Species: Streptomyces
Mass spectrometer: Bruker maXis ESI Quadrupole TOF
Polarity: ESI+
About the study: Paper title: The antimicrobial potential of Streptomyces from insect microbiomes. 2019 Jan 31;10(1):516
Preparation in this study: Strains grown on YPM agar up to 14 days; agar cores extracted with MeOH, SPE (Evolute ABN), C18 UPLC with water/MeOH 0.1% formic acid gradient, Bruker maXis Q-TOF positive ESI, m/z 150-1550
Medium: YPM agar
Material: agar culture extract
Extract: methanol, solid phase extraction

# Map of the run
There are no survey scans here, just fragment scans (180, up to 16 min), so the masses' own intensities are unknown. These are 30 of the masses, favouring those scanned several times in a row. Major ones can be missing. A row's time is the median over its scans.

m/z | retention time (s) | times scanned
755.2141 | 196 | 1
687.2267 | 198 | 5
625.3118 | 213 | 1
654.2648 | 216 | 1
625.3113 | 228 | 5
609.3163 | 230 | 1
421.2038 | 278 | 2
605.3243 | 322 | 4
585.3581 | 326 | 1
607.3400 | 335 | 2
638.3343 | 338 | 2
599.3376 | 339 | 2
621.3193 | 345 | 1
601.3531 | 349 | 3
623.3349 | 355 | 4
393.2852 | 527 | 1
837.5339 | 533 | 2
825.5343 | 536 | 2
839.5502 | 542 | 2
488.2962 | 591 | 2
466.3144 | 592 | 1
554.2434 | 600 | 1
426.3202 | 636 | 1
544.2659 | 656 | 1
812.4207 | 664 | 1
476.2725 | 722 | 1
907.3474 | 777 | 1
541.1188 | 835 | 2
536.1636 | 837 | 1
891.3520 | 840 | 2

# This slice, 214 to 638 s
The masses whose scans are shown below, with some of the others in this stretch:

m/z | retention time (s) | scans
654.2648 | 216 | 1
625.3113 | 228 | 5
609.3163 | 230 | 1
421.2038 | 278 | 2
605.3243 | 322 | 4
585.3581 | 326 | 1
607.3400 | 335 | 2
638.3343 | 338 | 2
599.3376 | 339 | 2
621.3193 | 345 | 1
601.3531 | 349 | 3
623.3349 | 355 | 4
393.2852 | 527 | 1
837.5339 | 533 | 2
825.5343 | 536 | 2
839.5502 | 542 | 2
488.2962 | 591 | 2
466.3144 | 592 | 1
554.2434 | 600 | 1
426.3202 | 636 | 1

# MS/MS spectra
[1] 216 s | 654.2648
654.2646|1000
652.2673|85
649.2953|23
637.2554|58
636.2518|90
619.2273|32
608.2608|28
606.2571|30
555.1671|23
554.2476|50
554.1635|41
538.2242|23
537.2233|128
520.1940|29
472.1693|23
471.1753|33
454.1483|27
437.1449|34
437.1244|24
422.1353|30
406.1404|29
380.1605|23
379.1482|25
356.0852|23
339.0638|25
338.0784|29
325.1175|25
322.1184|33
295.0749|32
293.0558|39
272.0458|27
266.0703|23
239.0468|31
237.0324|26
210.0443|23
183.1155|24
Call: Precursor loses H2O + NH3 to 619.2273, CH2O2 to 608.2608.

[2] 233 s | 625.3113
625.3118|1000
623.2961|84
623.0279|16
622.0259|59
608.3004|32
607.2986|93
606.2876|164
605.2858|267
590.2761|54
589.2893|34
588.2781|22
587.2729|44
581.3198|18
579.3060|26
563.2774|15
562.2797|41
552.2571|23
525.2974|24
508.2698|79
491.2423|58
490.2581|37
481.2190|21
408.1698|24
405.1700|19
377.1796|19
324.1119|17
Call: C35H43F2N2O6+ fits the precursor's mass; [M+H]+ of C35H42F2N2O6. Structure not assigned.
Annotated peaks: 625.3118: C35H43F2N2O6+ (precursor); 607.2986: C35H41F2N2O5+ (H2O lost); 590.2761: C35H38F2NO5+ (H2O + NH3 lost); 589.2893: C35H39F2N2O4+ (2 H2O lost); 581.3198: C34H43F2N2O4+ (CO2 lost); 579.3060: C34H41F2N2O4+ (CH2O2 lost); 562.2797: C34H38F2NO4+ (CH5NO2 lost); 552.2571: C32H36F2NO5+ (C3H7NO lost)

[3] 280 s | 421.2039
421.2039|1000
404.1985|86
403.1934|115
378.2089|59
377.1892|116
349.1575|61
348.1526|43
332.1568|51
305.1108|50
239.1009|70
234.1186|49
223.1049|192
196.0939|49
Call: Precursor loses H2O to 403.1934.

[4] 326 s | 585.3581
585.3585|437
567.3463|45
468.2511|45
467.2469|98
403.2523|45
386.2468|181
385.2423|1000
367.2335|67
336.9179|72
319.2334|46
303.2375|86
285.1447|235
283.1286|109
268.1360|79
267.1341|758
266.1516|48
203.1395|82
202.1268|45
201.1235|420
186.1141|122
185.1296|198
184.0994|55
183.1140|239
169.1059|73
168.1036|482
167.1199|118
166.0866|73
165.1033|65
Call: Putatively dehydroxynocardamine (C27H48N6O8, [M+H]+): O=C1CCC(=O)NCCCCCN(O)C(=O)CCC(=O)NCCCCCN(O)C(=O)CCC(=O)NCCCCCN1. (Phenylpropanoids and polyketides > Macrolactams).
Annotated peaks: 585.3585: C27H49N6O8+ (precursor); 467.2469: C22H35N4O7+; 319.2334: C14H31N4O4+; 303.2375: C14H31N4O3+; 266.1516: C13H20N3O3+; 203.1395: C9H19N2O3+; 201.1235: C9H17N2O3+; 186.1141: C9H16NO3+; 185.1296: C9H17N2O2+; 183.1140: C9H15N2O2+; 168.1036: C9H14NO2+; 167.1199: C9H15N2O+; 166.0866: C9H12NO2+; 165.1033: C9H13N2O+

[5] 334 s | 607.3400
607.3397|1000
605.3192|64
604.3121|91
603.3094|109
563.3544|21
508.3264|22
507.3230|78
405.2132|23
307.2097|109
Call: Best ion formula, uncertain: C27H48N6NaO8+. This scan alone may not settle the call.

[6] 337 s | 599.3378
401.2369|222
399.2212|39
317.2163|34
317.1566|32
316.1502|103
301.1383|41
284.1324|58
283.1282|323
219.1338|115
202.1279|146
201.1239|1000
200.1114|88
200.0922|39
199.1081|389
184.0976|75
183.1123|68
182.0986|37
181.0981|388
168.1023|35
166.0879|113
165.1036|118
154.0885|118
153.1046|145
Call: C27H47N6O9+; most likely C27H46N6O9 as [M+H]+. No structure assigned. Likely class: Macrolactams.
Ranked candidates for C27H46N6O9 [M+H]+: O=C1CCC(=O)N(O)CCCCCNC(=O)CCC(=O)N(O)CCCCCNC(=O)CCC(=O)N(O)CCCC=CN1 (in silico) 0.15; not listed 0.85
Annotated peaks: 201.1239: C9H17N2O3+; 199.1081: C9H15N2O3+; 184.0976: C9H14NO3+; 183.1123: C9H15N2O2+; 181.0981: C9H13N2O2+; 166.0879: C9H12NO2+; 165.1036: C9H13N2O+; 154.0885: C8H12NO2+; 153.1046: C8H13N2O+

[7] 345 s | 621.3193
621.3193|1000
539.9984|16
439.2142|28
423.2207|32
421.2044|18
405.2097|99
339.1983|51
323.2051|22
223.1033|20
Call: C27H46N6NaO9+; most likely C27H46N6O9 as [M+Na]+. No structure assigned. This scan alone may not settle the call.
Ranked candidates for C27H46N6O9 [M+Na]+: O=C1C=CC(=O)N(O)CCCCCNC(=O)CCC(=O)N(O)CCCCCNC(=O)CCC(=O)N(O)CCCCCN1 (in silico) 0.13; not listed 0.87
Annotated peaks: 621.3193: C27H46N6NaO9+ (precursor); 223.1033: C6H15N4O5+

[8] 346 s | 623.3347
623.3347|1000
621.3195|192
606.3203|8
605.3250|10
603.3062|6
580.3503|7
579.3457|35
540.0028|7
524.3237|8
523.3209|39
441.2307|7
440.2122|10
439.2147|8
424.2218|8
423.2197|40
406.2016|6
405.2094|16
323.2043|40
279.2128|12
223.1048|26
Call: C27H48N6NaO9+; most likely C27H48N6O9 as [M+Na]+. No structure assigned.

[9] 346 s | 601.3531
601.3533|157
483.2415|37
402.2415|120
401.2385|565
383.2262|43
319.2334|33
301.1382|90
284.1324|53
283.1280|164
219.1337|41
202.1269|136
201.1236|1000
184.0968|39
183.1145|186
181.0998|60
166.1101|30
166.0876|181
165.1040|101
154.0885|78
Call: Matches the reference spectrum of deferrioxamine E. Formula C27H48N6O9, ion [M+H]+, structure O=C1CCC(=O)N(O)CCCCCNC(=O)CCC(=O)N(O)CCCCCNC(=O)CCC(=O)N(O)CCCCCN1. Compound class: Phenylpropanoids and polyketides / Macrolactams.
Annotated peaks: 601.3533: C27H49N6O9+ (precursor); 483.2415: C22H35N4O8+; 319.2334: C14H31N4O4+; 201.1236: C9H17N2O3+; 183.1145: C9H15N2O2+; 166.0876: C9H12NO2+; 165.1040: C9H13N2O+; 154.0885: C8H12NO2+

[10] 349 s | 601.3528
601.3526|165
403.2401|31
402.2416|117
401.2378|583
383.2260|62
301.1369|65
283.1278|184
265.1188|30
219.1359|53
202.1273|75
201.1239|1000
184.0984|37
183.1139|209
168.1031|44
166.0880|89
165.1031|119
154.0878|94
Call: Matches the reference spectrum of deferrioxamine E. Formula C27H48N6O9, ion [M+H]+, structure O=C1CCC(=O)N(O)CCCCCNC(=O)CCC(=O)N(O)CCCCCNC(=O)CCC(=O)N(O)CCCCCN1. Compound class: Phenylpropanoids and polyketides / Macrolactams.
Annotated peaks: 601.3526: C27H49N6O9+ (precursor); 201.1239: C9H17N2O3+; 183.1139: C9H15N2O2+; 168.1031: C9H14NO2+; 166.0880: C9H12NO2+; 165.1031: C9H13N2O+; 154.0878: C8H12NO2+

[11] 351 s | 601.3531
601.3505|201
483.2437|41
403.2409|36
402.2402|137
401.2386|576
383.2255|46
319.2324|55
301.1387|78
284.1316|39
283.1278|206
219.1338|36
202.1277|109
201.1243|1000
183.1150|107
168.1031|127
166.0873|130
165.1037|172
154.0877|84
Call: C27H48N6O9, seen as [M+H]+. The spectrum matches deferrioxamine E, ON1CCCCCNC(=O)CCC(=O)N(O)CCCCCNC(=O)CCC(=O)N(O)CCCCCNC(=O)CCC1=O (MSI level 2). A positional isomer or stereoisomer could give the same spectrum. Class: Macrolactams.
Annotated peaks: 601.3505: C27H49N6O9+ (precursor); 483.2437: C22H35N4O8+; 319.2324: C14H31N4O4+; 201.1243: C9H17N2O3+; 183.1150: C9H15N2O2+; 168.1031: C9H14NO2+; 166.0873: C9H12NO2+; 165.1037: C9H13N2O+; 154.0877: C8H12NO2+

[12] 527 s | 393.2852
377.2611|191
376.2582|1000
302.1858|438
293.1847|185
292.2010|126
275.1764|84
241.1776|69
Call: Tentatively CC(C)(C)C(=O)Nc1cc(NC(=O)C(C)(C)C)cc(NC(=O)C(C)(C)C)c1 (C21H33N3O3, [M+NH4]+). Likely class: Benzene and substituted derivatives.
Ranked candidates for C21H33N3O3 [M+NH4]+: CC(C)(C)C(=O)Nc1cc(NC(=O)C(C)(C)C)cc(NC(=O)C(C)(C)C)c1 0.66; N-[3,5-bis(2-methylbutanoylamino)phenyl]-2-methylbutanamide, CCC(C)C(=O)Nc1cc(NC(=O)C(C)CC)cc(NC(=O)C(C)CC)c1 0.05; not listed 0.29
Annotated peaks: 376.2582: C21H34N3O3+ (NH3 lost); 293.1847: C16H25N2O3+; 292.2010: C16H26N3O2+; 275.1764: C16H23N2O2+

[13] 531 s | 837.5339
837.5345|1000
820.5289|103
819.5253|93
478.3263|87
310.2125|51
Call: Best ion formula, uncertain: C47H73N4O9+.
Ranked candidates for C47H72N4O9 [M+H]+: CC(=CCC(O)CC1CCCN1C(=N)N)C(O)CC=CC(O)C(C)C=CC(O)CC=C(C)C(O)C(C)C=CC1C(C)=CC2C(O)CCCC2C1(C)C(=O)C1C(=O)CNC1=O 0.33; not listed 0.67
Annotated peaks: 837.5345: C47H73N4O9+ (precursor); 819.5253: C47H71N4O8+ (H2O lost); 478.3263: C26H44N3O5+; 310.2125: C16H28N3O3+

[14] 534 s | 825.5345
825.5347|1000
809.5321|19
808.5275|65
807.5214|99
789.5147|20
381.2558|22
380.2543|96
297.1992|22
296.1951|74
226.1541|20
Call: The ion is C46H73N4O9+.
Annotated peaks: 825.5347: C46H73N4O9+ (precursor); 807.5214: C46H71N4O8+ (H2O lost); 789.5147: C46H69N4O7+ (2 H2O lost); 380.2543: C20H34N3O4+; 226.1541: C11H20N3O2+

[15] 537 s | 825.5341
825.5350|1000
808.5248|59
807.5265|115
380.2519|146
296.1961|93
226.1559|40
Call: The ion is C46H73N4O9+.
Annotated peaks: 825.5350: C46H73N4O9+ (precursor); 807.5265: C46H71N4O8+ (H2O lost); 296.1961: C15H26N3O3+; 226.1559: C11H20N3O2+

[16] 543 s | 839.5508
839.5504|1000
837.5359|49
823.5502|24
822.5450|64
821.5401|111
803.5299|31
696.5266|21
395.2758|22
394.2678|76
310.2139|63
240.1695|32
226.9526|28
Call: C47H75N4O9+; most likely C47H74N4O9 as [M+H]+. No structure assigned.
Ranked candidates for C47H74N4O9 [M+H]+: CC(=CCC(O)CC1CCCN1C(=N)N)C(O)CC=CC(O)C(C)C=CC(O)CC=C(C)C(O)C(C)CCC1C(C)=CC2C(O)CCCC2C1(C)C(O)=C1C(=O)CNC1=O 0.48; CC(=CCC(O)CC1CCCN1C(=N)N)C(O)CC=CC(O)C(C)C=CC(O)CC=C(C)C(O)C(C)CCC1C(C)=CC2CC(O)CCC2C1(C)C(O)=C1C(=O)CNC1=O 0.16; not listed 0.36
Annotated peaks: 839.5504: C47H75N4O9+ (precursor); 821.5401: C47H73N4O8+ (H2O lost); 803.5299: C47H71N4O7+ (2 H2O lost); 240.1695: C12H22N3O2+

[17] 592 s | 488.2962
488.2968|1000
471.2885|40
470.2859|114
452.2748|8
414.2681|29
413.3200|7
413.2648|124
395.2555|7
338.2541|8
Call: [M+Na]+ of C26H43NO6; probably glycocholic acid, CC(CCC(=O)NCC(=O)O)C1CCC2C3C(O)CC4CC(O)CCC4(C)C3CC(O)C12C or a near isomer. Likely class: Steroids and steroid derivatives.
Ranked candidates for C26H43NO6 [M+Na]+: glycocholic acid, CC(CCC(=O)NCC(=O)O)C1CCC2C3C(O)CC4CC(O)CCC4(C)C3CC(O)C12C 0.39; CC(CCC(=O)NCC(=O)O)C1CCC2C3CC(O)C4CC(O)CCC4(C)C3CC(O)C12C 0.11; CC(CCC(=O)NCC(=O)O)C1CCC2C3(O)CCC4CC(O)CCC4(C)C3CC(O)C12C 0.05; not listed 0.45
Annotated peaks: 488.2968: C26H43NNaO6+ (precursor); 470.2859: C26H41NNaO5+ (H2O lost); 413.2648: C24H38NaO4+ (C2H5NO2 lost); 338.2541: C16H36NO6+

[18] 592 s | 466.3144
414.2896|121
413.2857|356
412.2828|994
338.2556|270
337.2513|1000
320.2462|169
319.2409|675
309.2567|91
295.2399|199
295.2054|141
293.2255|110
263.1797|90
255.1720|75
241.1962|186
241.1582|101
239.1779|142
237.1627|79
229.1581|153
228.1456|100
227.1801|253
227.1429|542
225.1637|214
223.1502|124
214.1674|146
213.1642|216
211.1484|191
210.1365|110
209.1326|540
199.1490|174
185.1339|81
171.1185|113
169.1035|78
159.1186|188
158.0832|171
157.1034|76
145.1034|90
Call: Elutes with scan 17, and the two masses fit one molecule, C26H43NO6, as [M+Na]+ there and [M+H]+ here. [M+H]+ of C26H43NO6. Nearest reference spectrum glycocholic acid, CC(CCC(=O)NCC(=O)O)C1CCC2C3C(O)CC4CC(O)CCC4(C)C3CC(O)C12C; the fit is partial, so an isomer is as likely. Compound class: Lipids and lipid-like molecules > Steroids and steroid derivatives.
Annotated peaks: 337.2513: C24H33O+; 319.2409: C24H31+; 309.2567: C23H33+; 241.1962: C18H25+; 241.1582: C17H21O+; 239.1779: C18H23+; 237.1627: C18H21+; 229.1581: C16H21O+; 227.1429: C16H19O+; 225.1637: C17H21+; 223.1502: C17H19+; 213.1642: C16H21+; 211.1484: C16H19+; 209.1326: C16H17+; 199.1490: C15H19+; 185.1339: C14H17+; 171.1185: C13H15+; 169.1035: C13H13+; 159.1186: C12H15+; 158.0832: C7H12NO3+; 157.1034: C12H13+; 145.1034: C11H13+

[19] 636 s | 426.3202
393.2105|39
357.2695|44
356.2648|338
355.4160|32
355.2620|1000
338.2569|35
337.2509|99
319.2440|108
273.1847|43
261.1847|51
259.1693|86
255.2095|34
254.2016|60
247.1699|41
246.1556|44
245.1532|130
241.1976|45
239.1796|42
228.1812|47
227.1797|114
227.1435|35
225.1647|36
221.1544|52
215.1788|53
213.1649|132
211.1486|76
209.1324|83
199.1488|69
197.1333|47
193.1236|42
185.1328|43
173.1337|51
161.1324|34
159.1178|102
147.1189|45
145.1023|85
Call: cholic acid, CC(CCC(=O)O)C1CCC2C3C(O)CC4CC(O)CCC4(C)C3CC(O)C12C or a close isomer (C24H40O5, [M+NH4]+). Likely class: Steroids and steroid derivatives.
Ranked candidates for C24H40O5 [M+NH4]+: cholic acid, CC(CCC(=O)O)C1CCC2C3C(O)CC4CC(O)CCC4(C)C3CC(O)C12C 0.43; Muricholic acid, CC(CCC(=O)O)C1CCC2C3C(O)C(O)C4CC(O)CCC4(C)C3CCC12C 0.10; CC(CCC(=O)O)C1C(O)CC2C3C(O)CC4CCCCC4(C)C3CC(O)C21C 0.07; CC(CCC(=O)O)C1CC(O)C2C3CCC4CC(O)CCC4(C)C3C(O)CC12C 0.05; 1,3,12-Trihydroxycholan-24-oic acid, CC(CCC(=O)O)C1CCC2C3CCC4CC(O)CC(O)C4(C)C3CC(O)C12C 0.04; not listed 0.31
Annotated peaks: 355.2620: C24H35O2+; 337.2509: C24H33O+; 227.1797: C17H23+; 221.1544: C14H21O2+; 215.1788: C16H23+; 213.1649: C16H21+; 211.1486: C16H19+; 209.1324: C16H17+; 199.1488: C15H19+; 197.1333: C15H17+; 193.1236: C12H17O2+; 185.1328: C14H17+; 173.1337: C13H17+; 159.1178: C12H15+; 147.1189: C11H15+; 145.1023: C11H13+

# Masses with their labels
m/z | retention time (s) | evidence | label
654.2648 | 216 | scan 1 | unknown
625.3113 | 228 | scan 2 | probably C35H42F2N2O6 [M+H]+
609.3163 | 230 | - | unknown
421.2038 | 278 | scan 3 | unknown
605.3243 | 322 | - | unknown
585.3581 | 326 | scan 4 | putatively dehydroxynocardamine, C27H48N6O8 [M+H]+
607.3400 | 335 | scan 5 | tentatively C27H48N6NaO8+
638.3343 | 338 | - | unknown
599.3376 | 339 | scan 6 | probably C27H46N6O9 [M+H]+
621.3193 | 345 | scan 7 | probably C27H46N6O9 [M+Na]+
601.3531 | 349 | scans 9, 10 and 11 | putatively deferrioxamine E, C27H48N6O9 [M+H]+
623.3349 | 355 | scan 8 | probably C27H48N6O9 [M+Na]+
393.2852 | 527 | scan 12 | tentatively CC(C)(C)C(=O)Nc1cc(NC(=O)C(C)(C)C)cc(NC(=O)C(C)(C)C)c1, C21H33N3O3 [M+NH4]+, usually a lab contaminant
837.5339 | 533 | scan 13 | tentatively C47H73N4O9+
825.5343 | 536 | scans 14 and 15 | C46H73N4O9+
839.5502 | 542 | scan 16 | probably C47H74N4O9 [M+H]+
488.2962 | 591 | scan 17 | likely glycocholic acid or an isomer, C26H43NO6 [M+Na]+
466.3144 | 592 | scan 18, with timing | probably [M+H]+ of the molecule that gives 488.2962 (likely glycocholic acid or an isomer)
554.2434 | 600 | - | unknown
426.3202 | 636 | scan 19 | cholic acid or an isomer, C24H40O5 [M+NH4]+

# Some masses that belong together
- At 591 s, 2 masses probably come from one molecule, likely glycocholic acid or an isomer (C26H43NO6): 488.2962 [M+Na]+ and 466.3144 [M+H]+.